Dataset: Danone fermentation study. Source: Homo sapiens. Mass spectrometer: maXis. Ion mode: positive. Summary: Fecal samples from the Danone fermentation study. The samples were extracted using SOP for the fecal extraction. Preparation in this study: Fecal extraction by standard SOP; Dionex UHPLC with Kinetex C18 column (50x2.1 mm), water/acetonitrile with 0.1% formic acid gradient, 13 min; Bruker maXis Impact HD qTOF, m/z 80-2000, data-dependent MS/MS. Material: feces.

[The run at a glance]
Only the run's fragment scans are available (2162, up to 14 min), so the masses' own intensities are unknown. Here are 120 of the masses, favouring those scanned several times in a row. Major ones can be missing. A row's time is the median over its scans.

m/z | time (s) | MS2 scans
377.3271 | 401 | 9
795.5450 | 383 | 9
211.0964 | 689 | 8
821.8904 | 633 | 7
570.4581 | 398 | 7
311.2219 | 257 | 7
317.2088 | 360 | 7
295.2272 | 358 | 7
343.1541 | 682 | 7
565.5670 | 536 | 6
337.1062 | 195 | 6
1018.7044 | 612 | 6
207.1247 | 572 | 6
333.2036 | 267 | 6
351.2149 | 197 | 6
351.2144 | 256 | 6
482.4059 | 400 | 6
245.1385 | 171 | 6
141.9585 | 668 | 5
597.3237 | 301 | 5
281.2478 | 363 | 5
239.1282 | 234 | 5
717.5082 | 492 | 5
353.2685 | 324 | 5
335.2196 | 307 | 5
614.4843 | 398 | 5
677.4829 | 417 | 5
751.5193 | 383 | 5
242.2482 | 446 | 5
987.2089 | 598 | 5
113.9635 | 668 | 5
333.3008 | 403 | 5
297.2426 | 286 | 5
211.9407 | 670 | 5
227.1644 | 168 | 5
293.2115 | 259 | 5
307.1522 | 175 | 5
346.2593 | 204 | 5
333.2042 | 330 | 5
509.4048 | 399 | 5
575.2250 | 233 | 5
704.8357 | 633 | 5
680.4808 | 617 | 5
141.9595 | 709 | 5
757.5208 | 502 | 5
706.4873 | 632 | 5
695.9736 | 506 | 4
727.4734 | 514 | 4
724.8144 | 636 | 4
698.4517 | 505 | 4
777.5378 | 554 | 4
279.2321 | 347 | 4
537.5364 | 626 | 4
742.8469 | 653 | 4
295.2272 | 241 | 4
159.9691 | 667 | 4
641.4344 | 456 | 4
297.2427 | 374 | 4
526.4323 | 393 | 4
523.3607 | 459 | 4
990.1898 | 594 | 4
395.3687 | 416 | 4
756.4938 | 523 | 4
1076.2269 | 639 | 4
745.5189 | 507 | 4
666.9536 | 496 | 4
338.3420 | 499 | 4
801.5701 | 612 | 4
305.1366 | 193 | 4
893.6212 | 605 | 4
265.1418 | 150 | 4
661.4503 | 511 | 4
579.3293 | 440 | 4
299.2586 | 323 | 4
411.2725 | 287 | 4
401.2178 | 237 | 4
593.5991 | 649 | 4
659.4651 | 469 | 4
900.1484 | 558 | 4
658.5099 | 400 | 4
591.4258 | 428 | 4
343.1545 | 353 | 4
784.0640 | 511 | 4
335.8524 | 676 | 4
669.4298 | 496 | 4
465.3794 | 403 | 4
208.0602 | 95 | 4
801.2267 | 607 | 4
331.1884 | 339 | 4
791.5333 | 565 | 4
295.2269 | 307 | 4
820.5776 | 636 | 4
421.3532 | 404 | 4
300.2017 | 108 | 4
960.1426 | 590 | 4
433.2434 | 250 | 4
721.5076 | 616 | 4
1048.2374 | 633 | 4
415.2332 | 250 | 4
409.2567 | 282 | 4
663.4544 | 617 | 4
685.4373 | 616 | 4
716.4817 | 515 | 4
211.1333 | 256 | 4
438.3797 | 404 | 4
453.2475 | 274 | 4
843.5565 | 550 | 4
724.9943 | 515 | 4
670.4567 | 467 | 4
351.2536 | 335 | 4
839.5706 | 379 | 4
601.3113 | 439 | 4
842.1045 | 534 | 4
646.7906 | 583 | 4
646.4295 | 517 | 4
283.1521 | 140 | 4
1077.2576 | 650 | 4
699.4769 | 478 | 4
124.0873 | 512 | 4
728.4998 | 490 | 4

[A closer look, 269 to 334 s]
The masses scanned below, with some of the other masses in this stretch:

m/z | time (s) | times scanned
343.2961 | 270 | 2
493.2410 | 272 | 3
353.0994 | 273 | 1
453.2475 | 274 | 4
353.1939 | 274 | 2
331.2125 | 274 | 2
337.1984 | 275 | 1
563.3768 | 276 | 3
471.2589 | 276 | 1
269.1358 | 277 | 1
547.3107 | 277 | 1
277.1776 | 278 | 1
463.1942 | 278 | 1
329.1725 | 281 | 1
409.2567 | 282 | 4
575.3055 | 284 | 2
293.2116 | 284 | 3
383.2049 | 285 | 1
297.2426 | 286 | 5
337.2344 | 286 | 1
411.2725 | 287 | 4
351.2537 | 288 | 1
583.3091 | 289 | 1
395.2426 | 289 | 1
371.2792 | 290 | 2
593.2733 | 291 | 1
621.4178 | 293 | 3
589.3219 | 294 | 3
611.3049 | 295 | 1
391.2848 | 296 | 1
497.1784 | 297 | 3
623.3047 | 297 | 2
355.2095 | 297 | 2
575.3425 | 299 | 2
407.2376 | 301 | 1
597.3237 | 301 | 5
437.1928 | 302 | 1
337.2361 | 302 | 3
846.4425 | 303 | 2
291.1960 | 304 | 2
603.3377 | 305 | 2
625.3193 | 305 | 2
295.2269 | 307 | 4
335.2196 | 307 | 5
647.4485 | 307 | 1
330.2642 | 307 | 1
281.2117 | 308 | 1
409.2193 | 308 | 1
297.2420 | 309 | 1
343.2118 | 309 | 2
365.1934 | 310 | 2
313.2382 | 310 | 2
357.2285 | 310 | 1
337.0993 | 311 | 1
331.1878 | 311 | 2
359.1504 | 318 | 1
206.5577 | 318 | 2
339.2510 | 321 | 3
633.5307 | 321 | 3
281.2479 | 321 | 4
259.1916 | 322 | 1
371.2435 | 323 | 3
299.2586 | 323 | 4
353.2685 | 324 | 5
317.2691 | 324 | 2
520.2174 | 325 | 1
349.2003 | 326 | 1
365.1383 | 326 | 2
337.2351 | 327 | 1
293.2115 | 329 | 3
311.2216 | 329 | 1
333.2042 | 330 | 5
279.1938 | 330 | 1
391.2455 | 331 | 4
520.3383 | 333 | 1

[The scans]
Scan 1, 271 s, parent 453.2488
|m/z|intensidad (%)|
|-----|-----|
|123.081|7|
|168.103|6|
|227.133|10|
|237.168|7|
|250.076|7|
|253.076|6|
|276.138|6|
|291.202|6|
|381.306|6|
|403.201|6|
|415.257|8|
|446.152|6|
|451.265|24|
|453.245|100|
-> No annotation.

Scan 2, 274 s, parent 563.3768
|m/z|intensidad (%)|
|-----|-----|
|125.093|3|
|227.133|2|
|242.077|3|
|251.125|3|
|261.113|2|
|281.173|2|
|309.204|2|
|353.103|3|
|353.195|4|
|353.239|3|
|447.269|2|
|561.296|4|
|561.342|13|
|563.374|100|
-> The ion is C27H56NaO10+. This ion alone may not settle the call.

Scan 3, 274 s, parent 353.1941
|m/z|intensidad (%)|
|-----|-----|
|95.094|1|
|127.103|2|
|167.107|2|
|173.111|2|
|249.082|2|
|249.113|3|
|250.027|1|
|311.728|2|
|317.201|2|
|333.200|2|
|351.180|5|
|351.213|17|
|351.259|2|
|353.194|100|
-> Best ion formula, uncertain: C17H30NaO6+. This ion alone may not settle the call.

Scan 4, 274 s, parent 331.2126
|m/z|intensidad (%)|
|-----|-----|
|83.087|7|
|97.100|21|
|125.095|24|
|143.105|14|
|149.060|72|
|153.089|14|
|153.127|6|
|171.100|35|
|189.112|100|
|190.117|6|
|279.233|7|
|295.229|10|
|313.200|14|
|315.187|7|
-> Best ion formula, uncertain: C17H31O6+. Estimated probability 0.70.
Ranked candidates for C17H30O6 [M+H]+:
  O=C(O)CCCCCCCOC(=O)CCCCCCCC(=O)O (in silico) 10%
  other 90%
Peak assignments:
  313.200 C17H29O5+ loss of H2O
  189.112 C9H17O4+ loss of C8H14O2
  153.127 C10H17O+ loss of C7H14O5
  149.060 C9H9O2+
  143.105 C8H15O2+ loss of C9H16O4
  125.095 C8H13O+
  83.087 C6H11+

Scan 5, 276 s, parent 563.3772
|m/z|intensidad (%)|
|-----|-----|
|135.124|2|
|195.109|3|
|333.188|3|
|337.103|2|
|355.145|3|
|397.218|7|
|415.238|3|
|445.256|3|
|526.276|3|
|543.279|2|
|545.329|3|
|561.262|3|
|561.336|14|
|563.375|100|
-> The ion is C27H56NaO10+. This ion alone may not settle the call.

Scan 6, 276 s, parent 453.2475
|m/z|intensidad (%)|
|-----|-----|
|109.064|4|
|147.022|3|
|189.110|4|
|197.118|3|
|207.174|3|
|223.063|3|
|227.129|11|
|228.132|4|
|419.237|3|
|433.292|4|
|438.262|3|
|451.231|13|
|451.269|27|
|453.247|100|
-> Best ion formula, uncertain: C24H37O8+. This ion alone may not settle the call.

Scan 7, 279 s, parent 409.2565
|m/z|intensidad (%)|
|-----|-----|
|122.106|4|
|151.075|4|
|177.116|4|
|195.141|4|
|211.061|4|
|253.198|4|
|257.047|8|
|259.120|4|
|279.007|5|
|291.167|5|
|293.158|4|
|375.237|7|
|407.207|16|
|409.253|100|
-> Not annotated.

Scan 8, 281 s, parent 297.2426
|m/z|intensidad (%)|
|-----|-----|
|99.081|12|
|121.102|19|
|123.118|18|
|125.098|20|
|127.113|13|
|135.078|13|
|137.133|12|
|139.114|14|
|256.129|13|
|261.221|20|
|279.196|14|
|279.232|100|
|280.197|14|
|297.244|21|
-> The ion is C18H33O3+. Estimated probability 1.00.
Peak assignments:
  297.244 precursor
  279.232 C18H31O2+ loss of H2O
  261.221 C18H29O+ loss of 2 H2O
  137.133 C10H17+ loss of C8H16O3
  121.102 C9H13+ loss of C9H20O3
  99.081 C6H11O+ loss of C12H22O2

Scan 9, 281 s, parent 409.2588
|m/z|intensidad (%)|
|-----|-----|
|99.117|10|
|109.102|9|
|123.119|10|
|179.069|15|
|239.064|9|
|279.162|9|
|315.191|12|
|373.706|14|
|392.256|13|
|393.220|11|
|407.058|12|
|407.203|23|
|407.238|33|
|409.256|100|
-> Low-mass fragments fit 99.117 C7H15+.

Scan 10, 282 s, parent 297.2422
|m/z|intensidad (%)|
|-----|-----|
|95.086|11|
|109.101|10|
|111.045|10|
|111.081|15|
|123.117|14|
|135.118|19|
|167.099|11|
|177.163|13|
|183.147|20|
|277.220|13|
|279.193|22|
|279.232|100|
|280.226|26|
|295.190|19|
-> The ion is C18H33O3+. Estimated probability 0.96.
Peak assignments:
  279.232 C18H31O2+ loss of H2O
  177.163 C13H21+ loss of C5H12O3
  135.118 C10H15+ loss of C8H18O3
  123.117 C9H15+ loss of C9H18O3
  111.081 C7H11O+ loss of C11H22O2
  111.045 C6H7O2+ loss of C12H26O
  109.101 C8H13+ loss of C10H20O3
  95.086 C7H11+

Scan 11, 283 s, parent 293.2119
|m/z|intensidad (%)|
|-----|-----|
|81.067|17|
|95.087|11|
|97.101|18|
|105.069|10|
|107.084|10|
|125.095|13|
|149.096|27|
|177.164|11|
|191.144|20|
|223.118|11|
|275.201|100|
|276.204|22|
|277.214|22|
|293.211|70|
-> The ion is C18H29O3+. Estimated probability 0.99.
Peak assignments:
  293.211 precursor
  275.201 C18H27O2+ loss of H2O
  191.144 C13H19O+ loss of C5H10O2
  177.164 C13H21+ loss of C5H8O3
  149.096 C10H13O+ loss of C8H16O2
  105.069 C8H9+ loss of C10H20O3
  97.101 C7H13+ loss of C11H16O3

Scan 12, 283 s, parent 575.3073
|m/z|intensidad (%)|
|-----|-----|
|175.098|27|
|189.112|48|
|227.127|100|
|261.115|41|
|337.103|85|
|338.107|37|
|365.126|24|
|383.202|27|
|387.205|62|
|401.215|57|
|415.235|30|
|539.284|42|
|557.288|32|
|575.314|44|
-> Best ion formula, uncertain: C28H47O12+. A better scan would help confirm this.

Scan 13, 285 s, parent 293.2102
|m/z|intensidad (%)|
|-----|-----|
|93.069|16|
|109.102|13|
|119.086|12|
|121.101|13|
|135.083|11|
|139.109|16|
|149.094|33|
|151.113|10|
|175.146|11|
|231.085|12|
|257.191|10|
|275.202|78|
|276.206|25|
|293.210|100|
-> The ion is C18H29O3+. Estimated probability 0.96.
Peak assignments:
  293.210 precursor
  275.202 C18H27O2+ loss of H2O
  257.191 C18H25O+ loss of 2 H2O
  151.113 C10H15O+ loss of C8H14O2
  121.101 C9H13+ loss of C9H16O3
  119.086 C9H11+ loss of C9H18O3
  109.102 C8H13+ loss of C10H16O3
  93.069 C7H9+

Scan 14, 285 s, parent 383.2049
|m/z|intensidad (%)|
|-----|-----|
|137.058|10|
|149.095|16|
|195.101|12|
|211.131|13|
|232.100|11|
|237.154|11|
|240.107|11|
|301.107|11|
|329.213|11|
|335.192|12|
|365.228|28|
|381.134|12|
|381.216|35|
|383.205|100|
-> No confident match or formula.

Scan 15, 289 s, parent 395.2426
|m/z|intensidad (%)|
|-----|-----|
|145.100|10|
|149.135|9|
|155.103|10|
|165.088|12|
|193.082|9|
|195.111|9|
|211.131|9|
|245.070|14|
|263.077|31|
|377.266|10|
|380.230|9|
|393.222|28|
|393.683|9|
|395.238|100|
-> Unknown.

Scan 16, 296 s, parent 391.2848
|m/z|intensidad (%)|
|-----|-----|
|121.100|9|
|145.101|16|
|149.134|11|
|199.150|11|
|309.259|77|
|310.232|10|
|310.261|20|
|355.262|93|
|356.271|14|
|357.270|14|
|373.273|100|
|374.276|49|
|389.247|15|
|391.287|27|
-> Tentative: 12-Ketolithocholic acid (C24H38O4, [M+H]+), CC(CCC(=O)O)C1CCC2C3CCC4CC(O)CCC4(C)C3CC(=O)C12C, or a close isomer. Class: Steroids and steroid derivatives.
Peak assignments:
  391.287 precursor
  373.273 C24H37O3+ loss of H2O
  356.271 C24H36O2+•
  355.262 C24H35O2+ loss of 2 H2O
  309.259 C23H33+
  149.134 C11H17+
  145.101 C11H13+

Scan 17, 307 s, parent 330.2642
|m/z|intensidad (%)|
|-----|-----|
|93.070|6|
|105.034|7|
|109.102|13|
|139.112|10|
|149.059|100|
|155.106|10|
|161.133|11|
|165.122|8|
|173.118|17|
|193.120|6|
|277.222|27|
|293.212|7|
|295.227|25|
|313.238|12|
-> The ion is C18H36NO4+. Estimated probability 0.91.
Peak assignments:
  313.238 C18H33O4+ loss of NH3
  295.227 C18H31O3+ loss of H2O + NH3
  173.118 C9H17O3+ loss of C9H19NO
  161.133 C12H17+
  155.106 C9H15O2+ loss of C9H21NO2
  149.059 C9H9O2+
  139.112 C9H15O+ loss of C9H21NO3
  109.102 C8H13+
  105.034 C7H5O+
  93.070 C7H9+

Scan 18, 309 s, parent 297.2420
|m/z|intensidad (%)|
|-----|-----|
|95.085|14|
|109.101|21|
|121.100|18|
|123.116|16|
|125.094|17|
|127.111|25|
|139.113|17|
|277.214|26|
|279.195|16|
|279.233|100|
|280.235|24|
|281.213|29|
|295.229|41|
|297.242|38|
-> The ion is C18H33O3+. Estimated probability 1.00.
Peak assignments:
  297.242 precursor
  281.213 C17H29O3+ loss of CH4
  279.233 C18H31O2+ loss of H2O
  139.113 C9H15O+ loss of C9H18O2
  127.111 C8H15O+ loss of C10H18O2
  123.116 C9H15+ loss of C9H18O3
  121.100 C9H13+ loss of C9H20O3
  109.101 C8H13+ loss of C10H20O3
  95.085 C7H11+

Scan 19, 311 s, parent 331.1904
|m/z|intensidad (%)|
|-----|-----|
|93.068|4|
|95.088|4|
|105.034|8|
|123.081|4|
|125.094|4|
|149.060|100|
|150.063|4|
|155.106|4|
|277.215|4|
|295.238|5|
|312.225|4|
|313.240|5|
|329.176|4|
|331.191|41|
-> C20H27O4+; most likely C20H26O4 as [M+H]+. No structure assigned. Estimated probability 0.84.
Peak assignments:
  331.191 precursor
  149.060 C9H9O2+ loss of C11H18O2
  123.081 C8H11O+
  105.034 C7H5O+

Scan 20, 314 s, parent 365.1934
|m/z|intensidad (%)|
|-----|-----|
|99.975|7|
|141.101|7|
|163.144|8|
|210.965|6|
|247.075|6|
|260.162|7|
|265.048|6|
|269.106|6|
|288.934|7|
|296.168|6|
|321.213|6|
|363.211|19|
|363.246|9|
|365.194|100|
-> Best ion formula, uncertain: C18H30NaO6+. This ion alone may not settle the call.

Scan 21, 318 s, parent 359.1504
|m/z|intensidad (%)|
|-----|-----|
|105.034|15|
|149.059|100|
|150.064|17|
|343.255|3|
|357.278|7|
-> Tentatively Triethylene glycol dibenzoate, O=C(OCCOCCOCCOC(=O)c1ccccc1)c1ccccc1 (C20H22O6, [M+H]+). A better scan would help confirm this. Estimated probability 0.63.
Ranked candidates for C20H22O6 [M+H]+:
  Triethylene glycol dibenzoate, O=C(OCCOCCOCCOC(=O)c1ccccc1)c1ccccc1 63%
  other 37%
Peak assignments:
  149.059 C9H9O2+
  105.034 C7H5O+

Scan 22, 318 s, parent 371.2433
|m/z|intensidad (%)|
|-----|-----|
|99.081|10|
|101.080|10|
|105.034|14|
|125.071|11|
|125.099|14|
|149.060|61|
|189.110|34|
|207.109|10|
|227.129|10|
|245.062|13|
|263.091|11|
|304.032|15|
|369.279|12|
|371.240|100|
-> Best ion formula, uncertain: C20H35O6+. A better scan would help confirm this.

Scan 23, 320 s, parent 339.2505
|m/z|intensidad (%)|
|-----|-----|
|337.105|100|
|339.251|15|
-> Best ion formula, uncertain: C18H36NaO4+. A better scan would help confirm this. Much of the strong signal is not assigned to this ion.

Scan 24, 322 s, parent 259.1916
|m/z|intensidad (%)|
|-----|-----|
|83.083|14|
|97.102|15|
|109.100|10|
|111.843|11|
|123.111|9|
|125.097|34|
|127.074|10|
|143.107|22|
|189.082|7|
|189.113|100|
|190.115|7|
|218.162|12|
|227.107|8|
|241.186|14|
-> Best ion formula, uncertain: C14H27O4+. Estimated probability 0.66.
Peak assignments:
  189.113 C9H17O4+ loss of C5H10
  143.107 C8H15O2+ loss of C6H12O2
  109.100 C8H13+ loss of C6H14O4
  97.102 C7H13+ loss of C7H14O4

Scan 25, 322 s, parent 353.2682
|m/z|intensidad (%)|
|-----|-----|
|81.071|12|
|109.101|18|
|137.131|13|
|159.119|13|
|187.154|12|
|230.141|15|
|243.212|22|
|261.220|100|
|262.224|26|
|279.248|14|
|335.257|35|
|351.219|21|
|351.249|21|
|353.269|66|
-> Tentatively the lipid MG 18:3 (C21H36O4, [M+H]+). Estimated probability 0.56.
Peak assignments:
  353.269 precursor
  335.257 C21H35O3+ loss of H2O
  261.220 C18H29O+ loss of C3H8O3
  243.212 C18H27+
  137.131 C10H17+
  109.101 C8H13+
  81.071 C6H9+

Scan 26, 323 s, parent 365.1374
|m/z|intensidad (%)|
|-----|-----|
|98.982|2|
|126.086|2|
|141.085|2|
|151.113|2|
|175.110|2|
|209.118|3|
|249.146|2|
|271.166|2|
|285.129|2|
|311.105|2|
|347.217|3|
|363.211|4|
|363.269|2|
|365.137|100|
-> Best ion formula, uncertain: C20H22NaO5+. A better scan would help confirm this.

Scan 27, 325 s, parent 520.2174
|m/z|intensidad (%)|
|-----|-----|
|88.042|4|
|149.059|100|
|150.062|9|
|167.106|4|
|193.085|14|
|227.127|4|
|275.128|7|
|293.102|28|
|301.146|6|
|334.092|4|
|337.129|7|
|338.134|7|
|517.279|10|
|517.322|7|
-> Best ion formula, uncertain: C26H34NO10+. A better scan would help confirm this. Estimated probability 0.79.
Peak assignments:
  337.129 C17H21O7+ loss of C9H13NO3
  334.092 C16H16NO7+ loss of C10H18O3
  293.102 C15H17O6+
  275.128 C16H19O4+
  227.127 C12H19O4+
  193.085 C11H13O3+
  167.106 C10H15O2+
  149.059 C9H9O2+

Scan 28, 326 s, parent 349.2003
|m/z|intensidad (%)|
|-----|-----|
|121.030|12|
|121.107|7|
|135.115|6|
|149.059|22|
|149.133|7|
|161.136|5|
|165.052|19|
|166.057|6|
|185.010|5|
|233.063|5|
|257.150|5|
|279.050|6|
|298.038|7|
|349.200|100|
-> Best ion formula, uncertain: C20H29O5+.

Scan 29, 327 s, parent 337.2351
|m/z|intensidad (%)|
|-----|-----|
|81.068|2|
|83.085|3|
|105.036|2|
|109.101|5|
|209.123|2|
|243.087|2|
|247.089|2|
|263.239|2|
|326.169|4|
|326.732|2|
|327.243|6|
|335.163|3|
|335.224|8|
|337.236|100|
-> Best ion formula, uncertain: C18H34NaO4+. A better scan would help confirm this.

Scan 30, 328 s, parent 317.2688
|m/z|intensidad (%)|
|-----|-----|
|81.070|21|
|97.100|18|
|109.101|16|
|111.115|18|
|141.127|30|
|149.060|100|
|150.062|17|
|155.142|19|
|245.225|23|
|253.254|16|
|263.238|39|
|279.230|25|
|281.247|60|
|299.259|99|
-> The ion is C18H37O4+. Estimated probability 1.00.
Peak assignments:
  299.259 C18H35O3+ loss of H2O
  281.247 C18H33O2+ loss of 2 H2O
  263.238 C18H31O+ loss of 3 H2O
  253.254 C17H33O+ loss of CH2O2 + H2O
  245.225 C18H29+
  141.127 C9H17O+ loss of C9H20O3
  109.101 C8H13+
  97.100 C7H13+
  81.070 C6H9+

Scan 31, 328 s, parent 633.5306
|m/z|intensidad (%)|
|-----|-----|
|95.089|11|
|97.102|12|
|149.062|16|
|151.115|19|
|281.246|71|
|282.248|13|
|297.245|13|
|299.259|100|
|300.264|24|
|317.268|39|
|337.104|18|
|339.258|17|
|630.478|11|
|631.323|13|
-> Best ion formula, uncertain: C36H73O8+. Estimated probability 0.58.
Peak assignments:
  317.268 C18H37O4+
  299.259 C18H35O3+
  281.246 C18H33O2+
  97.102 C7H13+

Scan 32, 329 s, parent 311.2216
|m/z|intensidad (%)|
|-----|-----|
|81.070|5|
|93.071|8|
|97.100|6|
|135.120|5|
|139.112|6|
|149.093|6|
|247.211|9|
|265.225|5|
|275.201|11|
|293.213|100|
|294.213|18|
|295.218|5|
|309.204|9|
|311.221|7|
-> C18H31O4+; most likely C18H30O4 as [M+H]+. No structure assigned.

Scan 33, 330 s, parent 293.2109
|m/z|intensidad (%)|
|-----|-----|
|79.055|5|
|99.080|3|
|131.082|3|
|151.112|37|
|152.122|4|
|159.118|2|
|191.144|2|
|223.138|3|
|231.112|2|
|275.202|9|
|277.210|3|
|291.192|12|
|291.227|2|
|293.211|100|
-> C18H29O3+; most likely C18H28O3 as [M+H]+. No structure assigned. Estimated probability 0.81.
Ranked candidates for C18H28O3 [M+H]+:
  Mueggelone, CCC=CCC1OC1C=CC1CCCCCCCC(=O)O1 15%
  other 85%
Peak assignments:
  293.211 precursor
  275.202 C18H27O2+ loss of H2O
  191.144 C13H19O+ loss of C5H10O2
  151.112 C10H15O+ loss of C8H14O2
  99.080 C6H11O+ loss of C12H18O2
  79.055 C6H7+

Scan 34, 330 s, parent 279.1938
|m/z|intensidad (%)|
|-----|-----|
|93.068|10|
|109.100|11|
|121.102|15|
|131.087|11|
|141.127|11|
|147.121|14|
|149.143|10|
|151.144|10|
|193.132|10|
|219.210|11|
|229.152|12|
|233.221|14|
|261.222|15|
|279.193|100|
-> Best ion formula, uncertain: C15H28NaO3+. This ion alone may not settle the call.

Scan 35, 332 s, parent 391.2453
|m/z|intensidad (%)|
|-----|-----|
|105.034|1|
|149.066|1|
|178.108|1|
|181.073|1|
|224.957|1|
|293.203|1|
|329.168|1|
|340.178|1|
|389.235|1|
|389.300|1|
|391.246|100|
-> Best ion formula, uncertain: C21H36NaO5+. A better scan would help confirm this.

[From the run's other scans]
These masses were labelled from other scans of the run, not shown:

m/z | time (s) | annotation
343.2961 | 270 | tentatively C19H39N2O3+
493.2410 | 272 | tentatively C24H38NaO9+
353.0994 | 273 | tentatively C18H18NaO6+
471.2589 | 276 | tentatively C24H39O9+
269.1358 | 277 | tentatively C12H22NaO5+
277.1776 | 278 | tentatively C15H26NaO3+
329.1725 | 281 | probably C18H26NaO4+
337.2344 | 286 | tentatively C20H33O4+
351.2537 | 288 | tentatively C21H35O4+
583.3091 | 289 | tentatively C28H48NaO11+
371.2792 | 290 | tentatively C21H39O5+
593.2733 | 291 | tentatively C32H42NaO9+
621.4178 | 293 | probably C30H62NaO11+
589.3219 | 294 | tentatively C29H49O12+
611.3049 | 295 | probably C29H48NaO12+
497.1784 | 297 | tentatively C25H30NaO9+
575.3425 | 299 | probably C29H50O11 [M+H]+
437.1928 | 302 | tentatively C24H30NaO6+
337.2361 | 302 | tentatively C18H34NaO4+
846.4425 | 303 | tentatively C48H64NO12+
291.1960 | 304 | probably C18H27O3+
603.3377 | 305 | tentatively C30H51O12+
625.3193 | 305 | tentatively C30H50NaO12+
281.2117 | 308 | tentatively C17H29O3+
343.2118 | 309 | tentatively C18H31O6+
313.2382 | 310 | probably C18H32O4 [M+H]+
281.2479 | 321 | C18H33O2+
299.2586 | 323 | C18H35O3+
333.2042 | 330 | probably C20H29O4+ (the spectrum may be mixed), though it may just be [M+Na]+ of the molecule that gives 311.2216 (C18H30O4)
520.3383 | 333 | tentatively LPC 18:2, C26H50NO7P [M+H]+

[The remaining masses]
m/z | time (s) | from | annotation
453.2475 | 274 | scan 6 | tentatively C24H37O8+
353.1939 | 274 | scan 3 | tentatively C17H30NaO6+
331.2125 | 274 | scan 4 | tentatively C17H31O6+
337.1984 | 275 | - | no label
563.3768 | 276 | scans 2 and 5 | probably C27H56NaO10+
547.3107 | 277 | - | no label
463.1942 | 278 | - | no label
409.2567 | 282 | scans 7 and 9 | no label
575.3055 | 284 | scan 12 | tentatively C28H47O12+
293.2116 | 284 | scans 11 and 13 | C18H29O3+
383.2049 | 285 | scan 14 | no label
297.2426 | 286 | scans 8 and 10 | C18H33O3+
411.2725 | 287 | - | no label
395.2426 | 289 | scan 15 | no label
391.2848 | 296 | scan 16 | tentatively 12-Ketolithocholic acid or an isomer, C24H38O4 [M+H]+
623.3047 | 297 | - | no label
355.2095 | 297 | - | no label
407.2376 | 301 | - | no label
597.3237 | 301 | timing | probably [M+Na]+ of the molecule that gives 575.3425 (C29H50O11)
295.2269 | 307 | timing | probably [M+H-H2O]+ of the molecule that gives 313.2382 (C18H32O4)
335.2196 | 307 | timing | probably [M+Na]+ of the molecule that gives 313.2382 (C18H32O4)
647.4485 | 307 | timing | probably [2M+Na]+ of the molecule that gives 313.2382 (C18H32O4)
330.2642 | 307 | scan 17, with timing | probably [M+NH4]+ of the molecule that gives 313.2382 (C18H32O4)
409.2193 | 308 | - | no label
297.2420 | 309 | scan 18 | C18H33O3+
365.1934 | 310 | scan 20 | tentatively C18H30NaO6+
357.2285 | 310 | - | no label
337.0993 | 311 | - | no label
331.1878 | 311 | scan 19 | probably C20H26O4 [M+H]+
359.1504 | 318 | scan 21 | tentatively Triethylene glycol dibenzoate, C20H22O6 [M+H]+, usually a lab contaminant
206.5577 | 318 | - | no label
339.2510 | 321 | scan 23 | tentatively C18H36NaO4+ (the spectrum may be mixed)
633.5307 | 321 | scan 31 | tentatively C36H73O8+
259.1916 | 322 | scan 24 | tentatively C14H27O4+
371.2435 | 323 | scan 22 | tentatively C20H35O6+
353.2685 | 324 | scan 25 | tentatively MG 18:3, C21H36O4 [M+H]+
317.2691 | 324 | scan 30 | C18H37O4+
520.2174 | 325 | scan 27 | tentatively C26H34NO10+
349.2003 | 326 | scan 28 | tentatively C20H29O5+
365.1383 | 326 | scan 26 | tentatively C20H22NaO5+
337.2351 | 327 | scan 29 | tentatively C18H34NaO4+
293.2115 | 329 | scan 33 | probably C18H28O3 [M+H]+
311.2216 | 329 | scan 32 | probably C18H30O4 [M+H]+
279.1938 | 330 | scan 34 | tentatively C15H28NaO3+
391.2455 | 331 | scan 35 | tentatively C21H36NaO5+

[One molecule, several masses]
- At 299 s, 2 masses probably come from one molecule, C29H50O11: 575.3425 [M+H]+ and 597.3237 [M+Na]+.
- At 310 s, 5 masses probably come from one molecule, C18H32O4: 313.2382 [M+H]+, 335.2196 [M+Na]+, 330.2642 [M+NH4]+, 295.2269 [M+H-H2O]+ and 647.4485 [2M+Na]+.